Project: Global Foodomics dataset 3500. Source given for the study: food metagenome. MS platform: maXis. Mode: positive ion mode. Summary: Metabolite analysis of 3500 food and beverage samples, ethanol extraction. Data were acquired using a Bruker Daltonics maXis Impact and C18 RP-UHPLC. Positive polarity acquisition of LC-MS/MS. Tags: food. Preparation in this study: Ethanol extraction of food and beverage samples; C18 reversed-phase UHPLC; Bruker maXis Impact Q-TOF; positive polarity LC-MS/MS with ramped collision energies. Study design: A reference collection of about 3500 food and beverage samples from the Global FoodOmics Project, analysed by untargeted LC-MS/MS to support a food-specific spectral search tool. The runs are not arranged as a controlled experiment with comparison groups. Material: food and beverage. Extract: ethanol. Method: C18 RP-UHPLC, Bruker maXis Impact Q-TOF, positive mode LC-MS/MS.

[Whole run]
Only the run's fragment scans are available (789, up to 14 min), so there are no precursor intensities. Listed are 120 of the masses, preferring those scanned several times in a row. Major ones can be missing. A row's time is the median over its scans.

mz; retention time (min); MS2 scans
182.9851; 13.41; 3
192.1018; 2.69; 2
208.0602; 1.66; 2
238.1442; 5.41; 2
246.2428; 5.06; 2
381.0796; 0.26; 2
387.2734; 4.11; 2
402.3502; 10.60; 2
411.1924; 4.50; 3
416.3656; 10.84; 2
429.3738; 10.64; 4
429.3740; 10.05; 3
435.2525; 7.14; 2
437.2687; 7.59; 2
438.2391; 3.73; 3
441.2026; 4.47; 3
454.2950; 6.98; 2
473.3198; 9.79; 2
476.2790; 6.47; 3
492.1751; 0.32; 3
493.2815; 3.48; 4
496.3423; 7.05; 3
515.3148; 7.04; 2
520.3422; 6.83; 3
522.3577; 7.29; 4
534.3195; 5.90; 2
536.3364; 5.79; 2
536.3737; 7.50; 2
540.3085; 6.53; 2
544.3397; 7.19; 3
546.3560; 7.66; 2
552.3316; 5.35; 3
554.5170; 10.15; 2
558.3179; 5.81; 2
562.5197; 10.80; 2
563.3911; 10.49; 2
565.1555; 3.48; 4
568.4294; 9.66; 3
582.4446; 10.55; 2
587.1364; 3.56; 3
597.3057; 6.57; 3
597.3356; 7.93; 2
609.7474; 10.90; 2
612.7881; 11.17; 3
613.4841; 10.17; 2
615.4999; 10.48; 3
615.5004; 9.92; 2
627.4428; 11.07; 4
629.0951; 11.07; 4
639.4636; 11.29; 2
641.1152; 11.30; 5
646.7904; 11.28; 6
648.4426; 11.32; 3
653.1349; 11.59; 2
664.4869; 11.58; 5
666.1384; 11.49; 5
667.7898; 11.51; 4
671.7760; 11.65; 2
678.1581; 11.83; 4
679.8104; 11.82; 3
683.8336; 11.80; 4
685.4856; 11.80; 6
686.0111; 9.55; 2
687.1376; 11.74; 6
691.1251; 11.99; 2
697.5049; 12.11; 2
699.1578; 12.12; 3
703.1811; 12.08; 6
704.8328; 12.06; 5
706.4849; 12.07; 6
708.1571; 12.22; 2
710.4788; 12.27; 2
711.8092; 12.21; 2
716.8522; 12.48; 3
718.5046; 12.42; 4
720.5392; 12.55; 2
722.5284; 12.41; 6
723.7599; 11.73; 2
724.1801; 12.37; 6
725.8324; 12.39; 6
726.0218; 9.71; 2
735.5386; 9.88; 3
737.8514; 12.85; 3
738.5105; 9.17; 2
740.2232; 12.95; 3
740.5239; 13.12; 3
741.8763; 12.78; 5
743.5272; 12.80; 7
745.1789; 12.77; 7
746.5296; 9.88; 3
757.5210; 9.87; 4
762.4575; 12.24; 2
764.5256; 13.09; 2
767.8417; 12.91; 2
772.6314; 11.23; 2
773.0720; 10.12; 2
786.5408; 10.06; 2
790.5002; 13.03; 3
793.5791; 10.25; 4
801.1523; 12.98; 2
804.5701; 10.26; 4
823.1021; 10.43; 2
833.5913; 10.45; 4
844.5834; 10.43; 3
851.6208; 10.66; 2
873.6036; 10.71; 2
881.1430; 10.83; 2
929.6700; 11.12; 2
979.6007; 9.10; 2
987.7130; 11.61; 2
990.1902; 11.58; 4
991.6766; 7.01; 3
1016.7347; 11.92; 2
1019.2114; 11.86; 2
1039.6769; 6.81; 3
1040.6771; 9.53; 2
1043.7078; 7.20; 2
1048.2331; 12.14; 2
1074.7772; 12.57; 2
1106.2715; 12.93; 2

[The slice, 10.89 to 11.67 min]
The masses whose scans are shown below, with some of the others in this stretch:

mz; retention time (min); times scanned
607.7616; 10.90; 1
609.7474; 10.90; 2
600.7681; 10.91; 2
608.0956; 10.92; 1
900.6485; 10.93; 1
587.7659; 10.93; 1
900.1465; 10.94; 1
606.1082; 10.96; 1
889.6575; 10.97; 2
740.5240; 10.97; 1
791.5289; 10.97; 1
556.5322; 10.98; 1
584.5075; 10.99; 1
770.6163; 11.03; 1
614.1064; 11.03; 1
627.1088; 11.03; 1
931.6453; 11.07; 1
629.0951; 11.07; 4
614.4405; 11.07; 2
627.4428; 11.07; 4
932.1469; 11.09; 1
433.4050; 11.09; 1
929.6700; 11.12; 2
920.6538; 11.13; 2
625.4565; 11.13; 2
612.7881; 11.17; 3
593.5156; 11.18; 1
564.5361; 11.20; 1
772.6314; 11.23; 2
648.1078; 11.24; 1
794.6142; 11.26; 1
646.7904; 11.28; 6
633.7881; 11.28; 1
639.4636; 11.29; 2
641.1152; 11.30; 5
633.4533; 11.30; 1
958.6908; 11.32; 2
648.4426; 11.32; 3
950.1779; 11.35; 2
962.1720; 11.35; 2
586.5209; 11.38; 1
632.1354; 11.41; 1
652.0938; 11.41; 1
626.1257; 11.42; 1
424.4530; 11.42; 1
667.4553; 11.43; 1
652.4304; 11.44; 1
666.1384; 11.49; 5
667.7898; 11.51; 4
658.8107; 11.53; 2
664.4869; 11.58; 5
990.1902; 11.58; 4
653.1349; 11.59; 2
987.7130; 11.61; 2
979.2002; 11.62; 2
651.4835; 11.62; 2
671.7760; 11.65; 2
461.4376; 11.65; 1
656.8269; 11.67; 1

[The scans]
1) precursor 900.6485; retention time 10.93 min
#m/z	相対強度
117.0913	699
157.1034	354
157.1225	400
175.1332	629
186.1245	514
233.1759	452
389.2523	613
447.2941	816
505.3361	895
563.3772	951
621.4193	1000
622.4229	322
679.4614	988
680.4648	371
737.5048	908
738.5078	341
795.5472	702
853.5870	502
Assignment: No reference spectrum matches. Formula: undetermined.

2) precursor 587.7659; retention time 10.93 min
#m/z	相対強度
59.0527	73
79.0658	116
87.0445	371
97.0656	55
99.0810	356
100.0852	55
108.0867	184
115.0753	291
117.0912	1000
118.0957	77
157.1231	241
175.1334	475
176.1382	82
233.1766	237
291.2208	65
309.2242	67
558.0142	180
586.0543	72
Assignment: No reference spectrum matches. Formula: undetermined. Low-mass fragments fit 157.1231 C9H17O2+, 99.0810 C6H11O+, 97.0656 C6H9O+, 87.0445 C4H7O2+.

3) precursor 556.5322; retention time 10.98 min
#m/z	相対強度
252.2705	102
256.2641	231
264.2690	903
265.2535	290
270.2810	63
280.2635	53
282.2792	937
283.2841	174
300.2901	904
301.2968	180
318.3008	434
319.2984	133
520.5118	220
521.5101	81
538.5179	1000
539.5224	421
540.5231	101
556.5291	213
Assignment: The ion is C34H70NO4+. Class: Sphingolipids.

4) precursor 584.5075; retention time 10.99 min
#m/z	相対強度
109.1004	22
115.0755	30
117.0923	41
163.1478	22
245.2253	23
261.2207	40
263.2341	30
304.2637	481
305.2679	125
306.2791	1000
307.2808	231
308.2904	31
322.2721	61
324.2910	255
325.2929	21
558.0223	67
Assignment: C38H66NO3+; most likely C38H65NO3 as [M+H]+. No structure assigned. Class: Fatty Acyls.
Structure candidates for C38H65NO3 [M+H]+, most likely first:
  0.11 CCC=CCC=CCC=CCCCCCCCC(=O)NCCOC(=O)CCCCCCCC=CCC=CCCCCC (in silico)
  0.89 something else

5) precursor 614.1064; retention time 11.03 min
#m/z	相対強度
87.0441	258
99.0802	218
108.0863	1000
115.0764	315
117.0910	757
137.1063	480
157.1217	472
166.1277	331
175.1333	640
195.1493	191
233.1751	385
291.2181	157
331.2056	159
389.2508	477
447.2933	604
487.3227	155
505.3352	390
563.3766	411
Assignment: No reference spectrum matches. Formula: undetermined. Low-mass fragments fit 115.0764 C6H11O2+, 87.0441 C4H7O2+.

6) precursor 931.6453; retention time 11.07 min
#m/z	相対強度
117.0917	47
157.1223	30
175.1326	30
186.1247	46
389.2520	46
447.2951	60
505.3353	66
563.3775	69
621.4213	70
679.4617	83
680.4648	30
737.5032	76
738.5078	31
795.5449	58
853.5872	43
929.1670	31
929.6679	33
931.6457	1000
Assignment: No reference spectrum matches. Formula: undetermined. Low-mass fragments fit 117.0917 C6H13O2+.

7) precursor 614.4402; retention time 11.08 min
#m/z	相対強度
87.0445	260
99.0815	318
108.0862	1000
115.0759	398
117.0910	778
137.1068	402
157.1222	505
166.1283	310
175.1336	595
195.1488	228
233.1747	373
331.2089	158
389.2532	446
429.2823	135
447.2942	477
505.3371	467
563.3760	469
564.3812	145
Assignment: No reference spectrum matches. Formula: undetermined. Low-mass fragments fit 99.0815 C6H11O+, 87.0445 C4H7O2+.

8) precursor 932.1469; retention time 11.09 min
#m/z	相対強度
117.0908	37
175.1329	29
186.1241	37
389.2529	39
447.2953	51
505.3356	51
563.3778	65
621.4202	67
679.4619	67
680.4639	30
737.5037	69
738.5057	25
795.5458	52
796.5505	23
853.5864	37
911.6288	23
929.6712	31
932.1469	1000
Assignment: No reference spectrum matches. Formula: undetermined.

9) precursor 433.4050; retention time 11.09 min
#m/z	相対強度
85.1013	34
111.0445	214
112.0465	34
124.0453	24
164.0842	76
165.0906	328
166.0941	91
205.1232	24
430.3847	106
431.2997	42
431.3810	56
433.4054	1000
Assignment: [M+H]+ of C29H52O2; probably 5-Tricosyl-1,3-benzenediol, CCCCCCCCCCCCCCCCCCCCCCCc1cc(O)cc(O)c1 or a near isomer. Class: Phenols.

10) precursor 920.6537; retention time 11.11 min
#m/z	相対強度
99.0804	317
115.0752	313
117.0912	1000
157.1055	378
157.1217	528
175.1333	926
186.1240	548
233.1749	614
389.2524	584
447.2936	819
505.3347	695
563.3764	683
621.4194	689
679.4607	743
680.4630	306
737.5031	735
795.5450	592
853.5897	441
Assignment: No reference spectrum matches. Formula: undetermined.

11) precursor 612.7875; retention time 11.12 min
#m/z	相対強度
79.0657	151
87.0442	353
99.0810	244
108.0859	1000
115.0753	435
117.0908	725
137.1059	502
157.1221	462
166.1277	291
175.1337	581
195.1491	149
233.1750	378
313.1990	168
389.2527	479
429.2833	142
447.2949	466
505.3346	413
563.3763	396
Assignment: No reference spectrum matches. Formula: undetermined. Low-mass fragments fit 87.0442 C4H7O2+.

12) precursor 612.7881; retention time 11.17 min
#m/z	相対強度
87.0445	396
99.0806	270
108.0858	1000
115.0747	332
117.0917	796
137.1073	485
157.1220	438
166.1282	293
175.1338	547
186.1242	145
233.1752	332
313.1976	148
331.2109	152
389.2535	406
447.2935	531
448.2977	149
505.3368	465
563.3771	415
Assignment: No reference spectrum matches. Formula: undetermined. Low-mass fragments fit 137.1073 C8H13N2+, 117.0917 C6H13O2+, 87.0445 C4H7O2+.

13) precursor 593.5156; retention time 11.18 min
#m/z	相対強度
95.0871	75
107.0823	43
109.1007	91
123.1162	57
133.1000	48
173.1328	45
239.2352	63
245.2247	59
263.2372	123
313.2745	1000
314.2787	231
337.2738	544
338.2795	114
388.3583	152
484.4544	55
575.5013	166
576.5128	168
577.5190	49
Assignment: Best ion formula, uncertain: C37H69O5+.

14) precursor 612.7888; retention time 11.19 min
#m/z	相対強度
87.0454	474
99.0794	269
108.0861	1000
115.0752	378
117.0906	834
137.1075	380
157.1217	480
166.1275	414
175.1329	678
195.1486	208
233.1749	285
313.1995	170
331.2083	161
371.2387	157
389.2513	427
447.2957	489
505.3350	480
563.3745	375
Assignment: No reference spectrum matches. Formula: undetermined. Low-mass fragments fit 137.1075 C8H13N2+, 87.0454 C4H7O2+.

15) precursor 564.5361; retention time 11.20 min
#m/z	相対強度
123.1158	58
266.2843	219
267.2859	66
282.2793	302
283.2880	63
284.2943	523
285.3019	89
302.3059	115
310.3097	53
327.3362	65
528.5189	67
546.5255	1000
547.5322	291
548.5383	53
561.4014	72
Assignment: C36H70NO3+; most likely C36H69NO3 as [M+H]+. No structure assigned. Class: Sphingolipids.

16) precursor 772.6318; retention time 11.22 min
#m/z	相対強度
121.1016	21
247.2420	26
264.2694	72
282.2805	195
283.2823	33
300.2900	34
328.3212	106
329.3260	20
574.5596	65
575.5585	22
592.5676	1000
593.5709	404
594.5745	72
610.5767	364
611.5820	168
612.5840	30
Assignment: C44H86NO9+; most likely C44H85NO9 as [M+H]+. No structure assigned. Class: Sphingolipids.

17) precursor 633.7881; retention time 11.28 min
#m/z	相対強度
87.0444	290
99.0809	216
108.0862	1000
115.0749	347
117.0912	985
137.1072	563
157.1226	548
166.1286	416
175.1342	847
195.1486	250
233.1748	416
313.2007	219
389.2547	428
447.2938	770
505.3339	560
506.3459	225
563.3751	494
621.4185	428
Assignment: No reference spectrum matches. Formula: undetermined. Low-mass fragments fit 137.1072 C8H13N2+, 87.0444 C4H7O2+.

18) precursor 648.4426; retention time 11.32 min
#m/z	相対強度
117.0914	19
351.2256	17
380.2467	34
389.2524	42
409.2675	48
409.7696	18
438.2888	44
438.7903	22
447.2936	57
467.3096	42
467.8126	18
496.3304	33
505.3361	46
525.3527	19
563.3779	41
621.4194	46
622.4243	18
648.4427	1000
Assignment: Best ion formula, uncertain: C39H63NNaO3S+. A better scan would help confirm this.

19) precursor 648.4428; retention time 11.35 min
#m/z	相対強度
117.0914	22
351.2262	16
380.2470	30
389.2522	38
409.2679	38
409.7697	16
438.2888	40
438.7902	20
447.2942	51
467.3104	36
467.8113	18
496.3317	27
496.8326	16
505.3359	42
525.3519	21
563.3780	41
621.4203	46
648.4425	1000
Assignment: Best ion formula, uncertain: C39H63NNaO3S+. A better scan would help confirm this.

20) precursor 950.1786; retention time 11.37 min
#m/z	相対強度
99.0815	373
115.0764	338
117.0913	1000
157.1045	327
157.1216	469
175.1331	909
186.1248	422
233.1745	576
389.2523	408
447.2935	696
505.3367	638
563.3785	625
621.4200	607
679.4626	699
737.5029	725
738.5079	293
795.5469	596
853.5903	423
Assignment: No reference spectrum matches. Formula: undetermined. Low-mass fragments fit 115.0764 C6H11O2+, 99.0815 C6H11O+.

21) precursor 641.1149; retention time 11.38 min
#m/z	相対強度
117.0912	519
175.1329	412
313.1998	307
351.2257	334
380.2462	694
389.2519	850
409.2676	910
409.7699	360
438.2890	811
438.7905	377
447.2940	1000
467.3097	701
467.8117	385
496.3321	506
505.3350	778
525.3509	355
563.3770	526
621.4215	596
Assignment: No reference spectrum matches. Formula: undetermined.

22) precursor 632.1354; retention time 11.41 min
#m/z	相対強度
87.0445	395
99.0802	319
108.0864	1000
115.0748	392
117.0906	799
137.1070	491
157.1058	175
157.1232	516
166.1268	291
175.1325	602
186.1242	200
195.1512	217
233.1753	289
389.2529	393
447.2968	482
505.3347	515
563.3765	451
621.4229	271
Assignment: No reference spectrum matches. Formula: undetermined. Low-mass fragments fit 157.1232 C9H17O2+, 137.1070 C8H13N2+, 87.0445 C4H7O2+.

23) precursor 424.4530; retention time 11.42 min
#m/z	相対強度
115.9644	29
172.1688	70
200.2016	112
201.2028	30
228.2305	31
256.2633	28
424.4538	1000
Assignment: C28H58NO+; most likely C28H57NO as [M+H]+. No structure assigned. Class: Fatty Acyls.
Structure candidates for C28H57NO [M+H]+, most likely first:
  0.46 N-hexadecyldodecanamide, CCCCCCCCCCCCCCCCNC(=O)CCCCCCCCCCC
  0.14 N-dodecylhexadecanamide, CCCCCCCCCCCCCCCC(=O)NCCCCCCCCCCCC
  0.07 N-octadecyldecanamide, CCCCCCCCCCCCCCCCCCNC(=O)CCCCCCCCC
  0.04 N-octylicosanamide, CCCCCCCCCCCCCCCCCCCC(=O)NCCCCCCCC
  0.03 N-tetradecyltetradecanamide, CCCCCCCCCCCCCCNC(=O)CCCCCCCCCCCCC
  0.26 something else

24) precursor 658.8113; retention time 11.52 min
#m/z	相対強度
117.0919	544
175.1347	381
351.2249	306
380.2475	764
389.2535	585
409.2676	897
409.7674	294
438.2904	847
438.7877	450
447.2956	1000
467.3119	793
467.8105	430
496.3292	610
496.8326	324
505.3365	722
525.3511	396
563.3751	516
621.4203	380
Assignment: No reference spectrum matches. Formula: undetermined. Low-mass fragments fit 117.0919 C6H13O2+.

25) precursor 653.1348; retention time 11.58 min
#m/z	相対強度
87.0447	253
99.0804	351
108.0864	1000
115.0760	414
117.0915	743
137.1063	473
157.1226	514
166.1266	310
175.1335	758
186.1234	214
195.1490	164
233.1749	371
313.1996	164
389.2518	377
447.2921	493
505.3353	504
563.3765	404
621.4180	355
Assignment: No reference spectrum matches. Formula: undetermined. Low-mass fragments fit 115.0760 C6H11O2+, 87.0447 C4H7O2+.

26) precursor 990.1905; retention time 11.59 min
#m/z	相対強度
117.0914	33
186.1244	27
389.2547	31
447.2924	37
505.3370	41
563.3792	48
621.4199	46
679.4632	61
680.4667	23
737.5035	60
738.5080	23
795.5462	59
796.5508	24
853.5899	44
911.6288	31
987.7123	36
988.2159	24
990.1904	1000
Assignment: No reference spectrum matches. Formula: undetermined.

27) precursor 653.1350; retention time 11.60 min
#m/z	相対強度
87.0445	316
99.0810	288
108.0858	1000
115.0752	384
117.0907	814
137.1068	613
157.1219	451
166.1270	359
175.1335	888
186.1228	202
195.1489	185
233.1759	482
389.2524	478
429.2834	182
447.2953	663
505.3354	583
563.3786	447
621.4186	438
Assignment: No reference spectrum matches. Formula: undetermined. Low-mass fragments fit 99.0810 C6H11O+, 87.0445 C4H7O2+.

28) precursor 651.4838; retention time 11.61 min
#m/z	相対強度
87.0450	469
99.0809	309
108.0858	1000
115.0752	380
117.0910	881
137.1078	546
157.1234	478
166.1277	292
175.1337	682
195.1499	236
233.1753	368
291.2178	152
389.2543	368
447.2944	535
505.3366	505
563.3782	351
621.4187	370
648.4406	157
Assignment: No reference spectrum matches. Formula: undetermined. Low-mass fragments fit 157.1234 C9H17O2+, 137.1078 C8H13N2+, 87.0450 C4H7O2+.

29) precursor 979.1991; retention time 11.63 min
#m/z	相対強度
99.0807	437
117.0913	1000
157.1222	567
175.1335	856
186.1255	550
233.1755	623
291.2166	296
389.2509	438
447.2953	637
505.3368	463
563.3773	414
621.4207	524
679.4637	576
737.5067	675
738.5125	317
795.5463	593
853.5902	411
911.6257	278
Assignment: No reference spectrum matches. Formula: undetermined.

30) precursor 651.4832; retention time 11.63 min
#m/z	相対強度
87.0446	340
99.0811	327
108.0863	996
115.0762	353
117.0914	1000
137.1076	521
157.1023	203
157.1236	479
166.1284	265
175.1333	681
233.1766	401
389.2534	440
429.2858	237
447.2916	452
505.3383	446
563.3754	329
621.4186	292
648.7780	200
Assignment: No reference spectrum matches. Formula: undetermined. Low-mass fragments fit 157.1236 C9H17O2+, 137.1076 C8H13N2+, 115.0762 C6H11O2+, 99.0811 C6H11O+, 87.0446 C4H7O2+.

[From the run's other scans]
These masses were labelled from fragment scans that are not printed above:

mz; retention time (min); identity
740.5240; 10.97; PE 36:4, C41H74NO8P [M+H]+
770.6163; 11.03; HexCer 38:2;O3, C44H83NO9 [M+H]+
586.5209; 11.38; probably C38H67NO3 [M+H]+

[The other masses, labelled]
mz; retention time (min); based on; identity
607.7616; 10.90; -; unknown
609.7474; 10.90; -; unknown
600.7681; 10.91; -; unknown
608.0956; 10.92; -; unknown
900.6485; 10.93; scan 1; unknown
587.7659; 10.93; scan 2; unknown
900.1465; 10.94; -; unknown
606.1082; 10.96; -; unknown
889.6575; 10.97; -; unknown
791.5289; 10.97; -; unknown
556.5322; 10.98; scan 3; C34H70NO4+
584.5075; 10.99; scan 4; probably C38H65NO3 [M+H]+
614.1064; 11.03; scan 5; unknown
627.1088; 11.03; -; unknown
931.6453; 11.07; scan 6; unknown
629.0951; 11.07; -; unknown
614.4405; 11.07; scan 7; unknown
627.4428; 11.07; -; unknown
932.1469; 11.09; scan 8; unknown
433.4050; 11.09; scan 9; likely 5-Tricosyl-1,3-benzenediol or an isomer, C29H52O2 [M+H]+
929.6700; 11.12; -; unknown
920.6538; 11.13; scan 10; unknown
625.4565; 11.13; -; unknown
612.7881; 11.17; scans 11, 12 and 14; unknown
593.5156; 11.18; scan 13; tentatively C37H69O5+
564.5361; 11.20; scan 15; probably C36H69NO3 [M+H]+
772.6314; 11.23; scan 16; probably C44H85NO9 [M+H]+
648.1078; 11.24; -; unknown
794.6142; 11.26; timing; probably [M+Na]+ of the molecule that gives 772.6314 (C44H85NO9)
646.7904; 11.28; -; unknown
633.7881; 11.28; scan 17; unknown
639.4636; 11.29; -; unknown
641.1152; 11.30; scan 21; unknown
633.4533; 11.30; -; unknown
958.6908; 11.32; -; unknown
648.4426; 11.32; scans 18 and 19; tentatively C39H63NNaO3S+
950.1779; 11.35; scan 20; unknown
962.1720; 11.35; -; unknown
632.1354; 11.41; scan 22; unknown
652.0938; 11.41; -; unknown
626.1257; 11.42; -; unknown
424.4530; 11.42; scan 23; probably C28H57NO [M+H]+
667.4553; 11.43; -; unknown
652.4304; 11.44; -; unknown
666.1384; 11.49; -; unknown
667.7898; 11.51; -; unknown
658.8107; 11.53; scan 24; unknown
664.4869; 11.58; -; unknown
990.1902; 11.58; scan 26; unknown
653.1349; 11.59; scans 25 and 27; unknown
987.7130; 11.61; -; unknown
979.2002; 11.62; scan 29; unknown
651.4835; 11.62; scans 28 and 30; unknown
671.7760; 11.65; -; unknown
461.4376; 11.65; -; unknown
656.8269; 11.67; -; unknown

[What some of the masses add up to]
- At 11.23 min, 2 masses probably come from one molecule, C44H85NO9: 772.6314 [M+H]+ and 794.6142 [M+Na]+.